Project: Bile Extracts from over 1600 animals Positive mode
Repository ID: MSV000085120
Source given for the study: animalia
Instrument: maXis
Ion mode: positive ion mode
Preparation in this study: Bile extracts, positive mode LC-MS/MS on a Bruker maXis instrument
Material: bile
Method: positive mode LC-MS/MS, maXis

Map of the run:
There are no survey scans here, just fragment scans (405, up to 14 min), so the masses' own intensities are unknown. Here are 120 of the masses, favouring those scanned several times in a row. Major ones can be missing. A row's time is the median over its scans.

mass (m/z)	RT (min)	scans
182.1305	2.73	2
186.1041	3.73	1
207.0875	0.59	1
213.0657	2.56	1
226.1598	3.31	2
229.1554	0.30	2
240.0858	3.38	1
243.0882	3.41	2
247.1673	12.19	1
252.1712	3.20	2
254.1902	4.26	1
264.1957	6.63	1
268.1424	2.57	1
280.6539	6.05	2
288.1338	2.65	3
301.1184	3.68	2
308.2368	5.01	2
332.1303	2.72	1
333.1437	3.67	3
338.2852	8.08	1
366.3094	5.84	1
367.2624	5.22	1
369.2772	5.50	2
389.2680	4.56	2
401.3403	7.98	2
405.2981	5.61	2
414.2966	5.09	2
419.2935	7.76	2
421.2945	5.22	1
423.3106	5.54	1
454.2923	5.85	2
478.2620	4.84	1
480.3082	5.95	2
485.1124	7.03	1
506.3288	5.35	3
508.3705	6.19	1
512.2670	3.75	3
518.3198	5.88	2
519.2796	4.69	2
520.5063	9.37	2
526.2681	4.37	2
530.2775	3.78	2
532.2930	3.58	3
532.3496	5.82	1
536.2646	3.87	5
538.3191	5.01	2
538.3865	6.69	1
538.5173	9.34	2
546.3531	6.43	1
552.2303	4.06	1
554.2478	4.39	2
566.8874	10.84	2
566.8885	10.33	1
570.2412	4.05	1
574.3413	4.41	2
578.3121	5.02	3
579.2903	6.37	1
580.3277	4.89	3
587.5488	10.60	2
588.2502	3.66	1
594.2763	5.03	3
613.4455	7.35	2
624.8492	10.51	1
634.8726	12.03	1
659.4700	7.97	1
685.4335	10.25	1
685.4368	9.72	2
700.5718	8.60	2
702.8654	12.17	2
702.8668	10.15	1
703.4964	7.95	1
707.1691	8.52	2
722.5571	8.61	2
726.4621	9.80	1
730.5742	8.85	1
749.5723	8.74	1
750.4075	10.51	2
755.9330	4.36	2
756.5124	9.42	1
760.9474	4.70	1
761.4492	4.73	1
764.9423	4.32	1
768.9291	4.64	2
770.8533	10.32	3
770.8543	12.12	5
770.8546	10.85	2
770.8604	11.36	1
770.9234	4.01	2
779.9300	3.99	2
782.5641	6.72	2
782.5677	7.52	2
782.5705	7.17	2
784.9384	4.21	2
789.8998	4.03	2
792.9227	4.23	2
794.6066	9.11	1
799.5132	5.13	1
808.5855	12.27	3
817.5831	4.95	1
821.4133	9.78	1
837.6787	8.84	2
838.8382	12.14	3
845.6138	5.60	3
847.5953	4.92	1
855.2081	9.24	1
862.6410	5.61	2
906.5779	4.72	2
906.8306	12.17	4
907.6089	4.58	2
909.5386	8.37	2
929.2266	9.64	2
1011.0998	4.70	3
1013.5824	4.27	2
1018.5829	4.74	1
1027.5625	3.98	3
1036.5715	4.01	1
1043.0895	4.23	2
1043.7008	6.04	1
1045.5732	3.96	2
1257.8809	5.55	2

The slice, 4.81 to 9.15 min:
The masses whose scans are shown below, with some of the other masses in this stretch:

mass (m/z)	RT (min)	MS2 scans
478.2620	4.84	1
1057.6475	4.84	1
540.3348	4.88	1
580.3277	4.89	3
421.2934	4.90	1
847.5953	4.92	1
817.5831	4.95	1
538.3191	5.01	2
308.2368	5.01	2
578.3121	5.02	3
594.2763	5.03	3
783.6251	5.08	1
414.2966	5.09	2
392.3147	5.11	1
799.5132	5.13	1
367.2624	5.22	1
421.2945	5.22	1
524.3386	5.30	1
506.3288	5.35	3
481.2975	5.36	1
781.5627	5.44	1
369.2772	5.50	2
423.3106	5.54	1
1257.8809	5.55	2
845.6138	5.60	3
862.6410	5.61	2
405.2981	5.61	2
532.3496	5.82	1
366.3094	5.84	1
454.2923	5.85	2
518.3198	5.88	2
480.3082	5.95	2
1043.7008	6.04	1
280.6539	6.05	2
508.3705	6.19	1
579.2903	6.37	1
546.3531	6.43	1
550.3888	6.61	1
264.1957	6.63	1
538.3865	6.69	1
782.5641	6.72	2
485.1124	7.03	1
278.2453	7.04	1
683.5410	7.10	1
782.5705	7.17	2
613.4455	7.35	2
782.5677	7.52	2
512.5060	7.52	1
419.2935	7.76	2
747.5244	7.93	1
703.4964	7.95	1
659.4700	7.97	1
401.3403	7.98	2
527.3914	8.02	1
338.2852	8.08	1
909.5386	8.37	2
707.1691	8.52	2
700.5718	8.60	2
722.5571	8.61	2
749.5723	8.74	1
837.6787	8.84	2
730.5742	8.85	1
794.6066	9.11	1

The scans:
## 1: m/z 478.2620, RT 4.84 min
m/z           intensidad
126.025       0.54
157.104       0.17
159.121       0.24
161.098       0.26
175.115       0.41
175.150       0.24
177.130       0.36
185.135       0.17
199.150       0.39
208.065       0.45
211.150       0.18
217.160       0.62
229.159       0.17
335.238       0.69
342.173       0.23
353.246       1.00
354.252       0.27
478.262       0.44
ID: C26H40NO5S+; most likely C26H39NO5S as [M+H]+. No structure assigned. Class: Steroids and steroid derivatives.
Assigned peaks:
478.262 C26H40NO5S+ precursor
353.246 C24H33O2+
342.173 C17H28NO4S+
229.159 C16H21O+
217.160 C12H25OS+
211.150 C13H23S+
208.065 C7H14NO4S+
199.150 C12H23S+
185.135 C11H21S+
177.130 C9H21OS+
175.150 C10H23S+
175.115 C9H19OS+
161.098 C8H17OS+
159.121 C9H19S+
157.104 C9H17S+
Possible structures (probability):
0.17 CC(CCC(=O)NCCS(=O)(=O)O)C1CCC2C3C=CC4=CC(=O)CCC4(C)C3CCC12C as [M+H]+ (in silico)
0.06 CC(CCC(=O)NCCS(=O)(=O)O)C1CCC2C3C(O)CC4=CC(=O)CCC4(C)C3CCC12C as [M+H-H2O]+
0.77 not listed

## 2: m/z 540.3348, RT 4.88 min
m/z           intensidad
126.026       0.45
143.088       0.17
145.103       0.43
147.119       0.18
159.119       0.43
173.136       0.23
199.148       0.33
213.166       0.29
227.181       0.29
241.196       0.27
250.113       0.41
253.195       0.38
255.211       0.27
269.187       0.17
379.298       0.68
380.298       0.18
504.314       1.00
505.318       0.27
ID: Ion formula C29H50NO6S+; adduct and structure open. Class: Steroids and steroid derivatives.
Assigned peaks:
504.314 C29H46NO4S+ loss of 2 H2O
379.298 C27H39O+
255.211 C19H27+
253.195 C19H25+
213.166 C13H25S+
199.148 C15H19+
173.136 C10H21S+
147.119 C8H19S+
143.088 C8H15S+

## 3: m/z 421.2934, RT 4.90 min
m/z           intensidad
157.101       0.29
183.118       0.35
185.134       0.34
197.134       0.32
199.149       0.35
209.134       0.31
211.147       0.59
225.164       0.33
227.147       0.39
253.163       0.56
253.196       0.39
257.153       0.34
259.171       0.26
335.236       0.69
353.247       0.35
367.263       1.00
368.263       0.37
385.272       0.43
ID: Ion formula C25H41O5+; adduct and structure open.

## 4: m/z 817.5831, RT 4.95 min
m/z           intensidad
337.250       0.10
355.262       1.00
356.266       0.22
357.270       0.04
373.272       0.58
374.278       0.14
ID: Ion formula C48H81O10+; adduct and structure open. Class: Steroids and steroid derivatives.
Assigned peaks:
373.272 C24H37O3+
355.262 C24H35O2+
337.250 C24H33O+

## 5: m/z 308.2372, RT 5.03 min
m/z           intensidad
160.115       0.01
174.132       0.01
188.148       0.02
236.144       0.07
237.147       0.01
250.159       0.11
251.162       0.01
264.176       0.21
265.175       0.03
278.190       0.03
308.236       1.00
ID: Ion formula C22H30N+; adduct and structure open.
Assigned peaks:
308.236 C22H30N+ precursor
278.190 C20H24N+ loss of C2H6
264.176 C19H22N+ loss of C3H8
250.159 C18H20N+ loss of C4H10
236.144 C17H18N+ loss of C5H12

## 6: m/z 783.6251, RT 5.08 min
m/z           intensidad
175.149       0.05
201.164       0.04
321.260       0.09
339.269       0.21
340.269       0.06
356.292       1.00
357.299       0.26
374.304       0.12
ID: Ion formula C48H83N2O6+; adduct and structure open. Class: Steroids and steroid derivatives.
Assigned peaks:
374.304 C24H40NO2+
356.292 C24H38NO+
339.269 C24H35O+
321.260 C24H33+
201.164 C15H21+
175.149 C13H19+
Possible structures for C24H41NO3 [2M+H]+ (probability):
0.17 CC(CCC(N)=O)C1CCC2C3CC(O)C4CC(O)CCC4(C)C3CCC12C (in silico)
0.14 CC(CCC(N)=O)C1CCC2C3C(O)CC4CC(O)CCC4(C)C3CCC12C
0.69 not listed

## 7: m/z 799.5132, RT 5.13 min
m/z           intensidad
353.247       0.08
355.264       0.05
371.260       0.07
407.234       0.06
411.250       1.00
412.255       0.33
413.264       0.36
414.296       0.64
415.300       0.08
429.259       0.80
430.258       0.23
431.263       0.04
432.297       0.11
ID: Tentative composition C48H72NaO8+.
Assigned peaks:
413.264 C24H38NaO4+
371.260 C24H35O3+
355.264 C24H35O2+

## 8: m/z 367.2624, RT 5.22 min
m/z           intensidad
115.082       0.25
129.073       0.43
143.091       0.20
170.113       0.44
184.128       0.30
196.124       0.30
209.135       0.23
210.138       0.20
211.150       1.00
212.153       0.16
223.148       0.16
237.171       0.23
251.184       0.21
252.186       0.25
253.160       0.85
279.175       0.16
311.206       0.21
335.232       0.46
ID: Tentative composition C25H35O2+. Much of the strong signal is not assigned to this ion.

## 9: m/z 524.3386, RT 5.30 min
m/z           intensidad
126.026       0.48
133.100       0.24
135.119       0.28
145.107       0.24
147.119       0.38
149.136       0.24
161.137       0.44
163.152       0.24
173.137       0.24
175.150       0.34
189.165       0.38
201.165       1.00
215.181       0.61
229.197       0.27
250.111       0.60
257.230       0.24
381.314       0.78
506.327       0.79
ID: Tentatively 3alpha,7alpha-dihydroxy-5beta-cholestan-26-oyl taurine, CC(CCCC(C)C1CCC2C3C(O)CC4CC(O)CCC4(C)C3CCC12C)C(=O)NCCS(=O)(=O)O or a related isomer (C29H51NO6S, [M+H-H2O]+). Class: Steroids and steroid derivatives.
Assigned peaks:
506.327 C29H48NO4S+ loss of H2O
381.314 C27H41O+
257.230 C16H33S+
250.111 C10H20NO4S+
229.197 C14H29S+
215.181 C13H27S+
201.165 C12H25S+
189.165 C14H21+
173.137 C10H21S+
161.137 C9H21S+
147.119 C8H19S+
133.100 C10H13+
Possible structures for C29H51NO6S [M+H-H2O]+ (probability):
0.41 3alpha,7alpha-dihydroxy-5beta-cholestan-26-oyl taurine, CC(CCCC(C)C1CCC2C3C(O)CC4CC(O)CCC4(C)C3CCC12C)C(=O)NCCS(=O)(=O)O
0.59 not listed

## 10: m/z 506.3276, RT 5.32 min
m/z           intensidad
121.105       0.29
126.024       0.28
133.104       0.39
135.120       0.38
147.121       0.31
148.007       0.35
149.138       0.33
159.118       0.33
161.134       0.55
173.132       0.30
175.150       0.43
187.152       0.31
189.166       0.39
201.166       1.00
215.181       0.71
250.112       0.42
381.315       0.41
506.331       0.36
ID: Comes out with scan 9, and the two masses fit one molecule, C29H51NO6S, as [M+H-H2O]+ there and [M+H-2H2O]+ here. That would make the ion C29H48NO4S+.
Assigned peaks:
506.331 C29H48NO4S+ precursor
250.112 C10H20NO4S+
215.181 C13H27S+
201.166 C12H25S+
189.166 C11H25S+
187.152 C11H23S+
175.150 C10H23S+
173.132 C13H17+
161.134 C9H21S+
159.118 C12H15+
148.007 C4H6NO3S+
147.121 C8H19S+
133.104 C7H17S+

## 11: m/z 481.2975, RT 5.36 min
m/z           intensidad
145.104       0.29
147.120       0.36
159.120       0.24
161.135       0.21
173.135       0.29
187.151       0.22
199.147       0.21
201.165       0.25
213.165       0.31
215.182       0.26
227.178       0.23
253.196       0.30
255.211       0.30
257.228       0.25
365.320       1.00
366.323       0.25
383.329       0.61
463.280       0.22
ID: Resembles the [M+H-2H2O]+ spectrum of a known compound (CC(CCCC(C)(O)COS(=O)(=O)O)C1CCC2C3C(O)CC4CC(O)CCC4(C)C3CC(O)C12C, m/z 497.2931); the precursor differs by -O. That gives C27H45O5S+. Treat the relationship as a lead only.
Assigned peaks:
383.329 C27H43O+ loss of H2O4S
255.211 C19H27+
227.178 C17H23+
215.182 C13H27S+
213.165 C13H25S+
201.165 C15H21+
199.147 C15H19+
187.151 C11H23S+
173.135 C10H21S+
161.135 C9H21S+
159.120 C9H19S+
147.120 C8H19S+
145.104 C8H17S+

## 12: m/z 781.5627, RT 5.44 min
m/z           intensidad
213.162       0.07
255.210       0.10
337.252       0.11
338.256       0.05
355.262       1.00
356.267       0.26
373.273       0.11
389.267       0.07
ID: Ion formula C48H77O8+; adduct and structure open. Class: Steroids and steroid derivatives.
Assigned peaks:
389.267 C24H37O4+
373.273 C24H37O3+
355.262 C24H35O2+
337.252 C24H33O+
255.210 C19H27+
213.162 C16H21+

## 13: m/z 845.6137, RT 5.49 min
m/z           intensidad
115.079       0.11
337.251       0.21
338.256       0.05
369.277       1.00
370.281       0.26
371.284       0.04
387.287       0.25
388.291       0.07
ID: Ion formula C50H85O10+; adduct and structure open. Class: Steroids and steroid derivatives.
Assigned peaks:
387.287 C25H39O3+
369.277 C25H37O2+
337.251 C24H33O+

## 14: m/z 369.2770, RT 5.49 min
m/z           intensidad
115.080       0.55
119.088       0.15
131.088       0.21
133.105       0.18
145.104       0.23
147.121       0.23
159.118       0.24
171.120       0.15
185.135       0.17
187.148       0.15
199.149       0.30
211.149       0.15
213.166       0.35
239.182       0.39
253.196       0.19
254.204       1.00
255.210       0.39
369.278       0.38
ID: Ion formula C25H37O2+; adduct and structure open. A better scan would help confirm this.

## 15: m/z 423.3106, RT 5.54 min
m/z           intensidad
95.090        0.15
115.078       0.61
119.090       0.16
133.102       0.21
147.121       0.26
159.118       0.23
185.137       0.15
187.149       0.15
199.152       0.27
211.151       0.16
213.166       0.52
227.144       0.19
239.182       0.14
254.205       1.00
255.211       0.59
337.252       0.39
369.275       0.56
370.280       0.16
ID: Tentative composition C25H43O5+. A better scan would help confirm this. Much of the strong signal is not assigned to this ion.

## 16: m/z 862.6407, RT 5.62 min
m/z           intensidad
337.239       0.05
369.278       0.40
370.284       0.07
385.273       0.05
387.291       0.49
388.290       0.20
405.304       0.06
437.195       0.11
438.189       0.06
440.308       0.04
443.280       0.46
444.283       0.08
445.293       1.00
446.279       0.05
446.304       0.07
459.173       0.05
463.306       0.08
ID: Ion formula C50H88NO10+; adduct and structure open. This ion alone may not settle the call.
Assigned peaks:
463.306 C27H43O6+
446.304 C30H40NO2+
445.293 C27H41O5+
443.280 C27H39O5+
438.189 C25H28NO6+
437.195 C26H29O6+
385.273 C25H37O3+
369.278 C25H37O2+
337.239 C20H33O4+

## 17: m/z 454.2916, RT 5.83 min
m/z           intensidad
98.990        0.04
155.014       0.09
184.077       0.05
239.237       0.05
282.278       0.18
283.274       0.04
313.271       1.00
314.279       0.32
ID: Ion formula C21H45NO7P+; adduct and structure open. Class: Glycerophospholipids.
Assigned peaks:
313.271 C19H37O3+
282.278 C18H36NO+
239.237 C16H31O+

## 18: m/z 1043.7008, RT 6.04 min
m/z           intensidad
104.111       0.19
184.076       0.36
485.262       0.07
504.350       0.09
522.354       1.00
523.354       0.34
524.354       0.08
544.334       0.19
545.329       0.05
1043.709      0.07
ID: Ion formula C52H105N2O14P2+; adduct and structure open. Much of the strong signal is not assigned to this ion.

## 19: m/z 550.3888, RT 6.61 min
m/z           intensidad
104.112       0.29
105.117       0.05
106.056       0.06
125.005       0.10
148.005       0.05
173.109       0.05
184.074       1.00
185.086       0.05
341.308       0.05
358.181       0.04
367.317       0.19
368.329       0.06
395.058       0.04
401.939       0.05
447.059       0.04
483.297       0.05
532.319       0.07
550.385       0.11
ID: Tentatively the lipid LPC 20:1 (C28H56NO7P, [M+H]+).
Assigned peaks:
550.385 C28H57NO7P+ precursor
368.329 C26H42N+
367.317 C23H43O3+

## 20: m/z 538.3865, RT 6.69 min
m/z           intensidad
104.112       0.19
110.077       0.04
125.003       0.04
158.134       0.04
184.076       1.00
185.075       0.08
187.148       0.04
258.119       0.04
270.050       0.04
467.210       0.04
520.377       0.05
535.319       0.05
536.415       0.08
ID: C27H57NO7P+; most likely C27H56NO7P as [M+H]+. No structure assigned. A better scan would help confirm this.
Assigned peaks:
520.377 C27H55NO6P+ loss of H2O
187.148 C14H19+
184.076 C12H10NO+

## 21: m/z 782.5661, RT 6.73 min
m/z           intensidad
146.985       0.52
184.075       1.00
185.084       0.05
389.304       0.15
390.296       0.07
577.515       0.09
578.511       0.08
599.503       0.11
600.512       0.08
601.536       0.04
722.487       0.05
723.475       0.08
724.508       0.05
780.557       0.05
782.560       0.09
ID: C44H81NO8P+; most likely C44H80NO8P as [M+H]+. No structure assigned. Class: Glycerophospholipids.
Assigned peaks:
599.503 C39H67O4+
578.511 C36H68NO4+
577.515 C37H69O4+
389.304 C25H41O3+
184.075 C12H10NO+
146.985 C4H4O4P+

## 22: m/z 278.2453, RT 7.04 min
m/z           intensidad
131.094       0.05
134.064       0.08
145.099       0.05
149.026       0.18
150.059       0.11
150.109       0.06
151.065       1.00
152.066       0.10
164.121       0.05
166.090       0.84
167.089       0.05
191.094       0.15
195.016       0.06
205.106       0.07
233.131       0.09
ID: Tentative composition C16H33NNaO+. This ion alone may not settle the call. Much of the strong signal is not assigned to this ion.

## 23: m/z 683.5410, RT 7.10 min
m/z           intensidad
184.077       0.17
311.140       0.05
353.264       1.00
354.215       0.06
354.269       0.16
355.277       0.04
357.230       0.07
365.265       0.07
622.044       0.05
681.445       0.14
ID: Ion formula C38H76NaO8+; adduct and structure open.
Assigned peaks:
357.230 C19H33O6+
353.264 C19H38NaO4+

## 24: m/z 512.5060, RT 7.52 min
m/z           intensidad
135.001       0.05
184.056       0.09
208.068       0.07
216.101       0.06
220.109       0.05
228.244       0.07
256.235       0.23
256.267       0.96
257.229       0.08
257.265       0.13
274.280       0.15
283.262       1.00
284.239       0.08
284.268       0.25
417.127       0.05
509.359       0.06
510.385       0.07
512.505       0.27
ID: Ion formula C32H66NO3+; adduct and structure open. A better scan would help confirm this.

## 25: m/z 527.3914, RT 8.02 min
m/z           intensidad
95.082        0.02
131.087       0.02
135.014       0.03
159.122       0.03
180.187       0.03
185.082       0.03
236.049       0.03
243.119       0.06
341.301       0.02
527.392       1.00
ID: Tentative composition C28H56NaO7+.
Assigned peaks:
527.392 C28H56NaO7+ precursor
243.119 C10H20NaO5+
185.082 C9H13O4+

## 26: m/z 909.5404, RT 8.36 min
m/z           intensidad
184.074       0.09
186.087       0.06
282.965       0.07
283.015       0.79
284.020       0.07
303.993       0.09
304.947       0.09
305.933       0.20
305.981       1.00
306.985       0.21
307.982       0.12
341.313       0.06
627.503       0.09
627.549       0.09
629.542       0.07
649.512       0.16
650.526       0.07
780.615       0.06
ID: Tentative composition C47H83NaO13P+. A better scan would help confirm this.

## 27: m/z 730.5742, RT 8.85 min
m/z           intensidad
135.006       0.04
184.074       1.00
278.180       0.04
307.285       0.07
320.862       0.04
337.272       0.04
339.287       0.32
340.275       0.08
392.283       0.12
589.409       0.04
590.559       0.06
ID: Ion formula C41H81NO7P+; adduct and structure open. Class: Glycerophospholipids.
Assigned peaks:
590.559 C35H77NO3P+
339.287 C21H39O3+
337.272 C21H37O3+

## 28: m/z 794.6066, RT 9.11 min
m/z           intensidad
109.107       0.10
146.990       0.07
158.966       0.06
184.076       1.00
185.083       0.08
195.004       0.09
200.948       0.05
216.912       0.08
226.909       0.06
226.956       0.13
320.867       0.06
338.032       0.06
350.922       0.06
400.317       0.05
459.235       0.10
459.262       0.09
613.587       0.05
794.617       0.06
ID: C46H85NO7P+; most likely C46H84NO7P as [M+H]+. No structure assigned. Class: Glycerophospholipids.
Assigned peaks:
195.004 C5H8O6P+
184.076 C12H10NO+

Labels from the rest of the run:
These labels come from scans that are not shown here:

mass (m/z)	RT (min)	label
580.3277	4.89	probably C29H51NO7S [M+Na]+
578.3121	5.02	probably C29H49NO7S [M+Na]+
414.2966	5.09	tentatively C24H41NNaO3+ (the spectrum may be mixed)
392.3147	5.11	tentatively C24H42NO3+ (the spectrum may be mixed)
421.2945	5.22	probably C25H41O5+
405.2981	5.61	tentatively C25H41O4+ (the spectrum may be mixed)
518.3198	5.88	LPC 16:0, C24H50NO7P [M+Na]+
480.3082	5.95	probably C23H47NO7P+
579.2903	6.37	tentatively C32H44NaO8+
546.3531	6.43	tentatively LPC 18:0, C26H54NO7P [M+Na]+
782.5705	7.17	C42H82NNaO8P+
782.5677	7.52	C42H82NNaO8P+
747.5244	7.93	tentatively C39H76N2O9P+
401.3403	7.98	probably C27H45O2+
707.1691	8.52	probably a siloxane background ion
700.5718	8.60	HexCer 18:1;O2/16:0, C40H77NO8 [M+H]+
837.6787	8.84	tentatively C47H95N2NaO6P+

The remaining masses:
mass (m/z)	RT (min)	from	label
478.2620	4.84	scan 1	probably C26H39NO5S [M+H]+
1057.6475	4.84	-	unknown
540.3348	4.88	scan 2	C29H50NO6S+
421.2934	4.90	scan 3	probably C25H41O5+
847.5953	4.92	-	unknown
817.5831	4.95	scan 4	C48H81O10+
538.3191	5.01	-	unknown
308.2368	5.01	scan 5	C22H30N+
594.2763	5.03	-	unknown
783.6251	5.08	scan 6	C48H83N2O6+
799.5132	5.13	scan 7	tentatively C48H72NaO8+
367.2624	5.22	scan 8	tentatively C25H35O2+ (the spectrum may be mixed)
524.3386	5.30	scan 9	tentatively 3alpha,7alpha-dihydroxy-5beta-cholestan-26-oyl taurine or an isomer, C29H51NO6S [M+H-H2O]+
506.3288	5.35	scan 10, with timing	probably [M+H-2H2O]+ of the molecule that gives 524.3386 (C29H51NO6S)
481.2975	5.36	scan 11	C27H45O5S+
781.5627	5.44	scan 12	C48H77O8+
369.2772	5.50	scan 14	probably C25H37O2+
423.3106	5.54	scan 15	tentatively C25H43O5+ (the spectrum may be mixed)
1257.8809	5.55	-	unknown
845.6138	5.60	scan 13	C50H85O10+
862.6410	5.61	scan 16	probably C50H88NO10+
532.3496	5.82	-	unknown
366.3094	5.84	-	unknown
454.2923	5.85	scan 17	C21H45NO7P+
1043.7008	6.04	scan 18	probably C52H105N2O14P2+ (the spectrum may be mixed)
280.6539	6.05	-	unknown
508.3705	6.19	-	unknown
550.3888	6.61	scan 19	tentatively LPC 20:1, C28H56NO7P [M+H]+
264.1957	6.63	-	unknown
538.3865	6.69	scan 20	probably C27H56NO7P [M+H]+
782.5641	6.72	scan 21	probably C44H80NO8P [M+H]+
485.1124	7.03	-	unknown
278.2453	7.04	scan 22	tentatively C16H33NNaO+ (the spectrum may be mixed)
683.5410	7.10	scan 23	C38H76NaO8+
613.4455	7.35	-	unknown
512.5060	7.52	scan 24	probably C32H66NO3+
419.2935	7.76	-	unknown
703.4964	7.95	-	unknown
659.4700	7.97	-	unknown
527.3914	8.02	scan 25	tentatively C28H56NaO7+
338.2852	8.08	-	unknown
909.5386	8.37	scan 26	tentatively C47H83NaO13P+
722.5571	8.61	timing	probably [M+Na]+ of the molecule that gives 700.5718 (HexCer 18:1;O2/16:0)
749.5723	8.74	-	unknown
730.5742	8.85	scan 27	C41H81NO7P+
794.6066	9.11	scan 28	probably C46H84NO7P [M+H]+

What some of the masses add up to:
- At 5.30 min, 2 masses probably come from one molecule, tentatively 3alpha,7alpha-dihydroxy-5beta-cholestan-26-oyl taurine or an isomer (C29H51NO6S): 524.3386 [M+H-H2O]+ and 506.3288 [M+H-2H2O]+.
- At 8.60 min, 2 masses probably come from one molecule, HexCer 18:1;O2/16:0 (C40H77NO8): 700.5718 [M+H]+ and 722.5571 [M+Na]+.